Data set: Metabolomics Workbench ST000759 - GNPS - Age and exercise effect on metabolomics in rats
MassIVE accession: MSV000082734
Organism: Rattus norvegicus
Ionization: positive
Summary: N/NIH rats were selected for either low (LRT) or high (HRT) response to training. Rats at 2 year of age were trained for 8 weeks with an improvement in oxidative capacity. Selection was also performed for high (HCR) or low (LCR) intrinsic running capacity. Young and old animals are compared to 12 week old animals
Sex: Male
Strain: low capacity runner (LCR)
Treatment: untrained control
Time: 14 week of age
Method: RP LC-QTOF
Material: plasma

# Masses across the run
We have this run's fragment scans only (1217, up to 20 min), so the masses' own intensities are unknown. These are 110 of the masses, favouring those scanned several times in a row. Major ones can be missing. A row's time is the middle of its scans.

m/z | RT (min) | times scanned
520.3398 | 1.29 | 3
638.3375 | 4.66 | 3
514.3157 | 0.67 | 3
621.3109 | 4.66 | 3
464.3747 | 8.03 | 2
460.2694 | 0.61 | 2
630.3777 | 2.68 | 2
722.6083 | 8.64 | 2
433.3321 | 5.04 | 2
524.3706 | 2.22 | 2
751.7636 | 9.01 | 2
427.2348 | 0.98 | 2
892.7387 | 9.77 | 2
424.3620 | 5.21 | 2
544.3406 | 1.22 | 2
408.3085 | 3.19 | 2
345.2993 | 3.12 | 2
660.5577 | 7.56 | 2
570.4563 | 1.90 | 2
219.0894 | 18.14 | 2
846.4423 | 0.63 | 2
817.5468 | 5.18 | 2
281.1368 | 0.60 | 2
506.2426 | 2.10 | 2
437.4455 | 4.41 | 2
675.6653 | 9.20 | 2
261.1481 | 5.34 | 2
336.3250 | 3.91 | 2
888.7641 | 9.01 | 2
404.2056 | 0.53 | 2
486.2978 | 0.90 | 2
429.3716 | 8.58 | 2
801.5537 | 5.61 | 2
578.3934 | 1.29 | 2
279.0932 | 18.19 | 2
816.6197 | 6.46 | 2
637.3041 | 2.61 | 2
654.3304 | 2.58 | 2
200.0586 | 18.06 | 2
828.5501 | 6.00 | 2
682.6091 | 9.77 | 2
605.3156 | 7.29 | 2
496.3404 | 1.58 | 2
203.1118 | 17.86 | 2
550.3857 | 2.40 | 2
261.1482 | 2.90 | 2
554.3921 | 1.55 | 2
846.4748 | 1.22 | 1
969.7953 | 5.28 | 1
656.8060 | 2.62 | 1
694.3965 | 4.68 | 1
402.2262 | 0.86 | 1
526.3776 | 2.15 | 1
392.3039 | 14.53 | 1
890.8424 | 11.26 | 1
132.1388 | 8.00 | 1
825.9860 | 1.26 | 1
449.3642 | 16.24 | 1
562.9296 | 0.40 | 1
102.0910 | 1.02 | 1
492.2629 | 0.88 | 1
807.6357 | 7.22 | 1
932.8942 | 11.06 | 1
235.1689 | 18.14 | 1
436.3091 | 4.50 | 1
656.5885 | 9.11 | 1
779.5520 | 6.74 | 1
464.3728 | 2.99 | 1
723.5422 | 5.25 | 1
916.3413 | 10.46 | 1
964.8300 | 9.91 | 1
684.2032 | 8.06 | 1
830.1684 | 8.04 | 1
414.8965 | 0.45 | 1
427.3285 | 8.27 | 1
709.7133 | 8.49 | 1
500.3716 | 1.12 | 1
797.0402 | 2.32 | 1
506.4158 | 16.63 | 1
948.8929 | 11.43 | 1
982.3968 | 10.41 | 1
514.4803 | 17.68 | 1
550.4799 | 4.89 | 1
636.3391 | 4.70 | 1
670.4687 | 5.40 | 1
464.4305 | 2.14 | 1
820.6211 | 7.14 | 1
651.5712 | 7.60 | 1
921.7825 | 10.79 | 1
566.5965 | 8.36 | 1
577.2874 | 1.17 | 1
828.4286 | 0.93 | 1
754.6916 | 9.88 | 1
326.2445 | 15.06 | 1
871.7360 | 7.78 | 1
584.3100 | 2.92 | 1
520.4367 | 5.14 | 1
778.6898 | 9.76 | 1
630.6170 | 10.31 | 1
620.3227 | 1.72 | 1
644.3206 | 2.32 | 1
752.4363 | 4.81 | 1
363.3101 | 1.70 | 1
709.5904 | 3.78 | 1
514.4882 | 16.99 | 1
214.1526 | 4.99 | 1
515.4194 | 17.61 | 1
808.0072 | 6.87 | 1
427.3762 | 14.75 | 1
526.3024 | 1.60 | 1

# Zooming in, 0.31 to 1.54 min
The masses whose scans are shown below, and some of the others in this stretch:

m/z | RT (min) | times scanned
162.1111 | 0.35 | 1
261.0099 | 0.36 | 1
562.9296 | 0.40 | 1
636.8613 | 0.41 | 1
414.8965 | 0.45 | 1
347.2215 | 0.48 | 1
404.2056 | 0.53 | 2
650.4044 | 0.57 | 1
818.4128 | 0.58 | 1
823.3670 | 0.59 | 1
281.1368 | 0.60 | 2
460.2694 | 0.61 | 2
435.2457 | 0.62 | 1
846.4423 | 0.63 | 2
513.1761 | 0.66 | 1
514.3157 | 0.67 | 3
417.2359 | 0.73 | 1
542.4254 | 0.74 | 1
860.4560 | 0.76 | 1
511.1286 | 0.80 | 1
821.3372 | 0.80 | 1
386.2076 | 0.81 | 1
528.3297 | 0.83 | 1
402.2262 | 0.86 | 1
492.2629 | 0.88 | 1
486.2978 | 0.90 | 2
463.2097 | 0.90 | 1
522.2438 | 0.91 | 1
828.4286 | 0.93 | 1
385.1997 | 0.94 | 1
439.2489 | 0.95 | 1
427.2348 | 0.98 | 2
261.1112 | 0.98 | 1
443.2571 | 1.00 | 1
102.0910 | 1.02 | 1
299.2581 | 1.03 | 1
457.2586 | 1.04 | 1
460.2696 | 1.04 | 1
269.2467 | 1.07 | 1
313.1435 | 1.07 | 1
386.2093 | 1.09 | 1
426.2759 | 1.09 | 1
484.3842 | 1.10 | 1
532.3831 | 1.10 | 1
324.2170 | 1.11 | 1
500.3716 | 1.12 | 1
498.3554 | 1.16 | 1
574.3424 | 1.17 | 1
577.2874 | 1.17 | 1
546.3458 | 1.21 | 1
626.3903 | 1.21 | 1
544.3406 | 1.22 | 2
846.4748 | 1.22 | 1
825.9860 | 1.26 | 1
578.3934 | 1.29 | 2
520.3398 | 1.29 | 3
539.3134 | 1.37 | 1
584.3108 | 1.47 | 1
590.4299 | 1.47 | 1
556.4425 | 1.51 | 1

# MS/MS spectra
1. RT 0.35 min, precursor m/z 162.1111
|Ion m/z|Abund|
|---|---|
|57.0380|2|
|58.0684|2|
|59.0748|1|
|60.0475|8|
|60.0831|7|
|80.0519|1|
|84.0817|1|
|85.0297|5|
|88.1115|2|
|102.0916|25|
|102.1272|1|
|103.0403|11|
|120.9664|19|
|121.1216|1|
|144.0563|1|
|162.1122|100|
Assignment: The ion is C7H16NO3+.

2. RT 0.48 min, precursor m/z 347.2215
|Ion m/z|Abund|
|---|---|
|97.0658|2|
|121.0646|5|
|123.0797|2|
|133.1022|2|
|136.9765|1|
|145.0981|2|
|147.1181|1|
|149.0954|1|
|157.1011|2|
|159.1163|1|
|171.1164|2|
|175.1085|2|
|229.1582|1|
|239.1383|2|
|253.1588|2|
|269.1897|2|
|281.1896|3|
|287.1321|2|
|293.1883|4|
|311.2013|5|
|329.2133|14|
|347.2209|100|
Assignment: Tentative: Corticosterone (C21H30O4, [M+H]+), CC12CCC(=O)C=C1CCC1C2C(O)CC2(C)C(C(=O)CO)CCC12, or a close isomer. (Lipids and lipid-like molecules > Steroids and steroid derivatives).
Annotated peaks:
m/z 97.0658 C6H9O+
m/z 121.0646 C8H9O+
m/z 123.0797 C8H11O+
m/z 133.1022 C10H13+
m/z 147.1181 C11H15+
m/z 157.1011 C12H13+
m/z 159.1163 C12H15+
m/z 171.1164 C13H15+
m/z 229.1582 C16H21O+
m/z 253.1588 C18H21O+
m/z 269.1897 C19H25O+
m/z 281.1896 C20H25O+
m/z 311.2013 C21H27O2+
m/z 329.2133 C21H29O3+
m/z 347.2209 precursor

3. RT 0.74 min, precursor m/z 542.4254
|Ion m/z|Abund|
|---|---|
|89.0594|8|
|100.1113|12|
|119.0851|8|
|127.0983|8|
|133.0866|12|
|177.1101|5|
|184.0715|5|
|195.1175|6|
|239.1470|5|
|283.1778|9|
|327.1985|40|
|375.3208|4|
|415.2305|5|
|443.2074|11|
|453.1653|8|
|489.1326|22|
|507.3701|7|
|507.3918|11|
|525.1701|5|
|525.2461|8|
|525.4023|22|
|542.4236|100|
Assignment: Precursor loses NH3 to 525.4023, H2O + NH3 to 507.3918. Small ions: 133.0866 C6H13O3+, 119.0851 C9H11+, 100.1113 C6H14N+, 89.0594 C4H9O2+. Commonly read as 133.0866 (polyethylene glycol unit), 89.0594 (polyethylene glycol unit), though other structures fit. Formula: undetermined. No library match.

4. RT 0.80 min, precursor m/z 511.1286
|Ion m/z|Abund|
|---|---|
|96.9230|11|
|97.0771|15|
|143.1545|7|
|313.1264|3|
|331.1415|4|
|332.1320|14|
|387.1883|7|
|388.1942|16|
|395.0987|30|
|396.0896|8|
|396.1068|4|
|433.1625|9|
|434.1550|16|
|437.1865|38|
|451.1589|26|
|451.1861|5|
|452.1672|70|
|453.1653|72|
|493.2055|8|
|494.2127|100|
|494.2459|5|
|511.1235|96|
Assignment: Small ions: 143.1545 C8H19N2+, 97.0771 C5H9N2+. Formula: undetermined. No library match.

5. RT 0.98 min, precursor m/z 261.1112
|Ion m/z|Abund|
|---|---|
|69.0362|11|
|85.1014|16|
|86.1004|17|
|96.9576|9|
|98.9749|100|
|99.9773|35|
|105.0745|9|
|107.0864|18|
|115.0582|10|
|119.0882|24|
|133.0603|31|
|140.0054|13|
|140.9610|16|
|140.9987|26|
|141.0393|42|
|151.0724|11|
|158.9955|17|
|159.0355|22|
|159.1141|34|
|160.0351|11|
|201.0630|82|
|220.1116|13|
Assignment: Small ions: 107.0864 C8H11+, 85.1014 C6H13+. Formula: undetermined. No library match.

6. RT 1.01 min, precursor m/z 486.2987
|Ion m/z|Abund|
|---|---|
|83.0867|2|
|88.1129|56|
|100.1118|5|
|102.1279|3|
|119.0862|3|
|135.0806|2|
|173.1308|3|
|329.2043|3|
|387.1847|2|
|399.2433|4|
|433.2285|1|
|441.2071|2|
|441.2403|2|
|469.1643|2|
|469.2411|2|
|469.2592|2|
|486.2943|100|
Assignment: Small ions: 119.0862 C9H11+, 102.1279 C6H16N+, 100.1118 C6H14N+, 88.1129 C5H14N+. Formula: undetermined. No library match.

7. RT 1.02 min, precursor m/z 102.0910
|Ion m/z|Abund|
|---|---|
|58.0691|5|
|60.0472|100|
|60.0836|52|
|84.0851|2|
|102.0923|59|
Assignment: Ion formula probably C5H12NO+.

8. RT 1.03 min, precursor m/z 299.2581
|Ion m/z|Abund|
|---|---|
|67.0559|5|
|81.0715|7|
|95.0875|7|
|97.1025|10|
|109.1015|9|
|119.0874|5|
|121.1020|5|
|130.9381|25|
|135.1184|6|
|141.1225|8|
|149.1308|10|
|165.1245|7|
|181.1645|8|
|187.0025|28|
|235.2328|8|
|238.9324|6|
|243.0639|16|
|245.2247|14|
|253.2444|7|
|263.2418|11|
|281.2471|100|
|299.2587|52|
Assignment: The ion is C18H35O3+. A better scan would help confirm this.

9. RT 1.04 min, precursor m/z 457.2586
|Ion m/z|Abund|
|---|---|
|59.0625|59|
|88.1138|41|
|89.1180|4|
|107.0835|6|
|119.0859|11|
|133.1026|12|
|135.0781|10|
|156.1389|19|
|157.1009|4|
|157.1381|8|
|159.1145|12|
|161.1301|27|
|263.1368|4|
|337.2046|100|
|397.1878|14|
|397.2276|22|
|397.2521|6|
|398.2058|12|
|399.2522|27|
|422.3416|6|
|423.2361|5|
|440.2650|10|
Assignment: Ion formula probably C27H37O6+. This ion alone may not settle the call.

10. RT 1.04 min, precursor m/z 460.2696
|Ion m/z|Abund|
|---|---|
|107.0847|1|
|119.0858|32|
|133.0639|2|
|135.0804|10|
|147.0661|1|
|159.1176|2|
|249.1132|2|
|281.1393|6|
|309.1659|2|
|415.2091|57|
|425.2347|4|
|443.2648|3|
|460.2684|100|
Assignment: Ion formula probably C26H38NO6+.

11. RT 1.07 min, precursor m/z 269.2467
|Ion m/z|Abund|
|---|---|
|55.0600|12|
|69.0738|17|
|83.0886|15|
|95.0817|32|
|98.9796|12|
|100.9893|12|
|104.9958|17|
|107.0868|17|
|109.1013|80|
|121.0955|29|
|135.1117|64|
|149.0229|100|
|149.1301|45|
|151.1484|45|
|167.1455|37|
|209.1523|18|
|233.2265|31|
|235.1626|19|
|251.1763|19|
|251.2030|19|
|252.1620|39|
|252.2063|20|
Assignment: Precursor loses 2 H2O to 233.2265. Small ions: 151.1484 C11H19+, 109.1013 C8H13+. Formula: undetermined. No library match.

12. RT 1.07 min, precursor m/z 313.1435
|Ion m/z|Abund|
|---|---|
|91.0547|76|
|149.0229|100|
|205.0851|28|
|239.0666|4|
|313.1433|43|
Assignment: [M+H]+ of C19H20O4; probably Benzyl butyl phthalate, CCCCOC(=O)c1ccccc1C(=O)OCc1ccccc1 or a near isomer. Class: Benzene and substituted derivatives.
Ranked candidates for C19H20O4 [M+H]+:
Benzyl butyl phthalate, CCCCOC(=O)c1ccccc1C(=O)OCc1ccccc1, p=45%
other, p=55%
Annotated peaks:
m/z 91.0547 C7H7+
m/z 149.0229 C8H5O3+
m/z 205.0851 C12H13O3+
m/z 313.1433 precursor

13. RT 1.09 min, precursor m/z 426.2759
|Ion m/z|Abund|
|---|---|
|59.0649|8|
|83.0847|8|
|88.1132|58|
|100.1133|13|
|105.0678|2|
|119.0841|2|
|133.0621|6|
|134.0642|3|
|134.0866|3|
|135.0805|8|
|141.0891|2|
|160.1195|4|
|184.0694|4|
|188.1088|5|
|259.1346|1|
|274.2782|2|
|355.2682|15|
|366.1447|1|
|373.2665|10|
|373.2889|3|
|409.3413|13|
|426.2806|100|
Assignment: Small ions: 100.1133 C6H14N+, 88.1132 C5H14N+, 83.0847 C6H11+. Formula: undetermined. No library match.

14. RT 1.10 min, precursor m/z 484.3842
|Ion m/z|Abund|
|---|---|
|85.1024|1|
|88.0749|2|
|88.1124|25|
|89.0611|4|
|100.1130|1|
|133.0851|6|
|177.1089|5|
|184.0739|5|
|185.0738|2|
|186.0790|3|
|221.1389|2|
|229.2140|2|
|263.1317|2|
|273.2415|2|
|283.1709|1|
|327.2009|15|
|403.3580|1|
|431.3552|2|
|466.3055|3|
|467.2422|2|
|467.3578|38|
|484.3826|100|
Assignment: The ion is C24H54NO8+. Class: Organooxygen compounds. A better scan would help confirm this.
Annotated peaks:
m/z 133.0851 C6H13O3+
m/z 221.1389 C10H21O5+
m/z 327.2009 C14H31O8+
m/z 467.3578 C24H51O8+
m/z 484.3826 precursor

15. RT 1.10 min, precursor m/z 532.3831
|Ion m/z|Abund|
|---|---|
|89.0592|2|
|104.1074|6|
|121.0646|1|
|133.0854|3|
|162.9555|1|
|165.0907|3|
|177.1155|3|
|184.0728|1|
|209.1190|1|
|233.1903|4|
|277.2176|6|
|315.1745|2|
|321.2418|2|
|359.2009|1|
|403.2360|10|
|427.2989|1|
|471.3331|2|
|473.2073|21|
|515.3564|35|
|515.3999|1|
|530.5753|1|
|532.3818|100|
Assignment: [M+NH4]+ of C28H50O8, probably CC(C)(C)CC(C)(C)c1ccc(OCCOCCOCCOCCOCCOCCOCCO)cc1. Class: Benzene and substituted derivatives.
Ranked candidates for C28H50O8 [M+NH4]+:
CC(C)(C)CC(C)(C)c1ccc(OCCOCCOCCOCCOCCOCCOCCO)cc1, p=72%
CCCCCC(C)(C)c1ccc(OCCOCCOCCOCCOCCOCCOCCO)cc1, p=3%
other, p=25%
Annotated peaks:
m/z 121.0646 C8H9O+
m/z 165.0907 C10H13O2+
m/z 233.1903 C16H25O+ (piece *CCOc1ccc(C(C)(C)CC(C)(C)C)cc1)
m/z 277.2176 C18H29O2+ (piece *CCOCCOc1ccc(C(C)(C)CC(C)(C)C)cc1)
m/z 403.2360 C20H35O8+ (piece *c1ccc(OCCOCCOCCOCCOCCOCCOCCO)cc1)
m/z 471.3331 C26H47O7+ (piece *OCCOCCOCCOCCOCCOCCOc1ccc(C(C)(C)CC(C)(C)C)cc1)
m/z 515.3564 C28H51O8+
m/z 532.3818 precursor

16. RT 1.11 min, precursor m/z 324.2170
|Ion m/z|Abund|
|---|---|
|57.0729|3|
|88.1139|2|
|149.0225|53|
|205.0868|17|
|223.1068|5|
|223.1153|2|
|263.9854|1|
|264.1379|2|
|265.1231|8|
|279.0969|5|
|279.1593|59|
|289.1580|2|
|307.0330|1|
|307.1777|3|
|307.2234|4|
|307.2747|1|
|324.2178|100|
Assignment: Ion formula probably C18H30NO4+. A better scan would help confirm this.
Annotated peaks:
m/z 149.0225 C8H5O3+
m/z 279.1593 C16H23O4+
m/z 324.2178 precursor

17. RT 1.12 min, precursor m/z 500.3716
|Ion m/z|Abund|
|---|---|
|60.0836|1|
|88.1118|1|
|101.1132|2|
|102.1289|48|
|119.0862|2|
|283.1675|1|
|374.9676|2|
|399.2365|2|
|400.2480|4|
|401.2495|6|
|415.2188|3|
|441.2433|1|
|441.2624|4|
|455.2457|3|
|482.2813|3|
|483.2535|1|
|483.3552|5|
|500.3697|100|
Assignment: Ion formula probably C29H51NNaO4+. This ion alone may not settle the call.
Annotated peaks:
m/z 102.1289 C6H16N+
m/z 400.2480 C22H35NNaO4+
m/z 500.3697 precursor

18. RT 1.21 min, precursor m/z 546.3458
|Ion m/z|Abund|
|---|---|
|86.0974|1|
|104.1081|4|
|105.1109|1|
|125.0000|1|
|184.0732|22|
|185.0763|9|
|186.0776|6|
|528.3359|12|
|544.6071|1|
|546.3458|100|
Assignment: Ion formula probably C28H51NO7P+. What was isolated is the M+2 isotope of that ion.

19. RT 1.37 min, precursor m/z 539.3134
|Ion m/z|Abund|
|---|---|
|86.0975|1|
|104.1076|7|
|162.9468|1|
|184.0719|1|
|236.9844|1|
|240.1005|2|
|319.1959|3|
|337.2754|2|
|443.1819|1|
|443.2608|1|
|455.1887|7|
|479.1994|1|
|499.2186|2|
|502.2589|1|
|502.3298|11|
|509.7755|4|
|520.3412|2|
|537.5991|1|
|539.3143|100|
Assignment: Small ions: 104.1076 C5H14NO+, 86.0975 C5H12N+. Commonly read as 104.1076 (choline), though other structures fit. Formula: undetermined. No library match.

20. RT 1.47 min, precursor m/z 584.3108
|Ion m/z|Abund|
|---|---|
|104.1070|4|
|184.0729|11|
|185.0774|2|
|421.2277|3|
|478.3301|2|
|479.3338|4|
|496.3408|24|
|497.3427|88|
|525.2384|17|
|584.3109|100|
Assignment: Tentatively the lipid LPC 20:3 (C28H52NO7P, [M+K]+). This ion alone may not settle the call.
Annotated peaks:
m/z 104.1070 C5H14NO+
m/z 497.3427 C28H50O5P+
m/z 525.2384 C25H43KO7P+
m/z 584.3109 precursor

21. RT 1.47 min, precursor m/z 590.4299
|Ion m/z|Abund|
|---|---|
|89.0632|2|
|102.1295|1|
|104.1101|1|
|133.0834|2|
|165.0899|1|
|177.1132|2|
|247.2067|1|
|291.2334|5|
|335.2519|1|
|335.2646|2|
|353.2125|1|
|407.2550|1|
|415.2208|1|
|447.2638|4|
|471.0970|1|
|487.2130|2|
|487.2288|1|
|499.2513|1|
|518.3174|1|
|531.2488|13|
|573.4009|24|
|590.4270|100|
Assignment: C31H60NO9+; most likely C31H56O9 as [M+NH4]+. No structure assigned. A better scan would help confirm this.
Ranked candidates for C31H56O9 [M+NH4]+:
CCCCCCCCCc1ccc(OCCOCCOCCOCCOCCOCCOCCOCCO)cc1, p=31%
CCCCCCC(C)(C)c1ccc(OCCOCCOCCOCCOCCOCCOCCOCCO)cc1, p=8%
CCCCC(CCCC)c1ccc(OCCOCCOCCOCCOCCOCCOCCOCCO)cc1, p=3%
CCC(C)CCC(CC)c1ccc(OCCOCCOCCOCCOCCOCCOCCOCCO)cc1, p=3%
other, p=55%
Annotated peaks:
m/z 247.2067 C17H27O+
m/z 291.2334 C19H31O2+
m/z 573.4009 C31H57O9+
m/z 590.4270 precursor

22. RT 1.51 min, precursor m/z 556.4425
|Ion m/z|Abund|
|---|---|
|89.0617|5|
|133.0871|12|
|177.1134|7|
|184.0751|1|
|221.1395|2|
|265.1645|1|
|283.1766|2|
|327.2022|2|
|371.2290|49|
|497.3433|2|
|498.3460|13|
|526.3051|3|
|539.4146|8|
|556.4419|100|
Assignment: Tentatively Octaethylene glycol monododecyl ether, CCCCCCCCCCCCOCCOCCOCCOCCOCCOCCOCCOCCO or a related isomer (C28H58O9, [M+NH4]+). Class: Organooxygen compounds.
Annotated peaks:
m/z 133.0871 C6H13O3+
m/z 177.1134 C8H17O4+
m/z 221.1395 C10H21O5+
m/z 327.2022 C14H31O8+
m/z 371.2290 C16H35O9+
m/z 539.4146 C28H59O9+
m/z 556.4419 precursor

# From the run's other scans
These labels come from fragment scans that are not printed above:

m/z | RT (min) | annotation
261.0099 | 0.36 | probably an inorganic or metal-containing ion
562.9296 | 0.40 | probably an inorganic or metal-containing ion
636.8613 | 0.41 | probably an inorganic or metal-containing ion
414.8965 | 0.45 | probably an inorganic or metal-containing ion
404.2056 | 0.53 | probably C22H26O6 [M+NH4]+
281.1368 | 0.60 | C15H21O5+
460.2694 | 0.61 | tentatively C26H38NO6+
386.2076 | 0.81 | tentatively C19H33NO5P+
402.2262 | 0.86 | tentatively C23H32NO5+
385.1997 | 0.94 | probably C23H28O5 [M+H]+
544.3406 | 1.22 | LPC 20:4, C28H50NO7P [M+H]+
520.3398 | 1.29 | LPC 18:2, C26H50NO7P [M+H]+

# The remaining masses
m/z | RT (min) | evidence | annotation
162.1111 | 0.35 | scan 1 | probably C7H16NO3+
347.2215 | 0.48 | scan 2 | tentatively Corticosterone or an isomer, C21H30O4 [M+H]+
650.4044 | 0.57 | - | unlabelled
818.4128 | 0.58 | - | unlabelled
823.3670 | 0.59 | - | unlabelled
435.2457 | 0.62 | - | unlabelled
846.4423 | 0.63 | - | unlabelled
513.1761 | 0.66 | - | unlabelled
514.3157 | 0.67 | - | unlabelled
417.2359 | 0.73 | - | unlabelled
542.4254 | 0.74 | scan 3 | unlabelled
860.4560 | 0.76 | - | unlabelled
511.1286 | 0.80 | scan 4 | unlabelled
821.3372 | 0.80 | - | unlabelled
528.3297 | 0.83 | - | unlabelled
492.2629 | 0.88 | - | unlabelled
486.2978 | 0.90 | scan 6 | unlabelled
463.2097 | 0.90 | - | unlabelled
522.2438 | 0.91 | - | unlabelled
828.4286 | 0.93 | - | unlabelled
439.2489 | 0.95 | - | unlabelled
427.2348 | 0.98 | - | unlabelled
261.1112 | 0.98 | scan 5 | unlabelled
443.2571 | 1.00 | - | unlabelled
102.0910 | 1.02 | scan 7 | tentatively C5H12NO+
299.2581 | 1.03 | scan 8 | probably C18H35O3+
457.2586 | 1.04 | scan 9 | tentatively C27H37O6+
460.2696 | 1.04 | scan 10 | tentatively C26H38NO6+
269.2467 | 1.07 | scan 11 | unlabelled
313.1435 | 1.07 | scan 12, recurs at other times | likely Benzyl butyl phthalate or an isomer, C19H20O4 [M+H]+, usually a lab contaminant (perhaps background, or a peak's tail)
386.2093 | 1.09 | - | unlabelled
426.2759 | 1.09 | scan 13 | unlabelled
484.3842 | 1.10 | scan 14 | probably C24H54NO8+
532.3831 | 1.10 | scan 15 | likely CC(C)(C)CC(C)(C)c1ccc(OCCOCCOCCOCCOCCOCCOCCO)cc1, C28H50O8 [M+NH4]+, usually a lab contaminant
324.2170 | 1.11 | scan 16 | tentatively C18H30NO4+
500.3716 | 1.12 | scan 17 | tentatively C29H51NNaO4+
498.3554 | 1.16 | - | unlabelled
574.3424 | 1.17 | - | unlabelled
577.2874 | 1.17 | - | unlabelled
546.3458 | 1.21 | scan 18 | perhaps an isotope peak of C28H51NO7P+
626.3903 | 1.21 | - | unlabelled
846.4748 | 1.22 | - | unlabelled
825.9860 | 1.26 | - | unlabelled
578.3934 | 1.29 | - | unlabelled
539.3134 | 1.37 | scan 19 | unlabelled
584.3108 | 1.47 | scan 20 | tentatively LPC 20:3, C28H52NO7P [M+K]+
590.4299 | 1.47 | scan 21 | probably C31H56O9 [M+NH4]+
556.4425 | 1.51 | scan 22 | tentatively Octaethylene glycol monododecyl ether or an isomer, C28H58O9 [M+NH4]+, usually a lab contaminant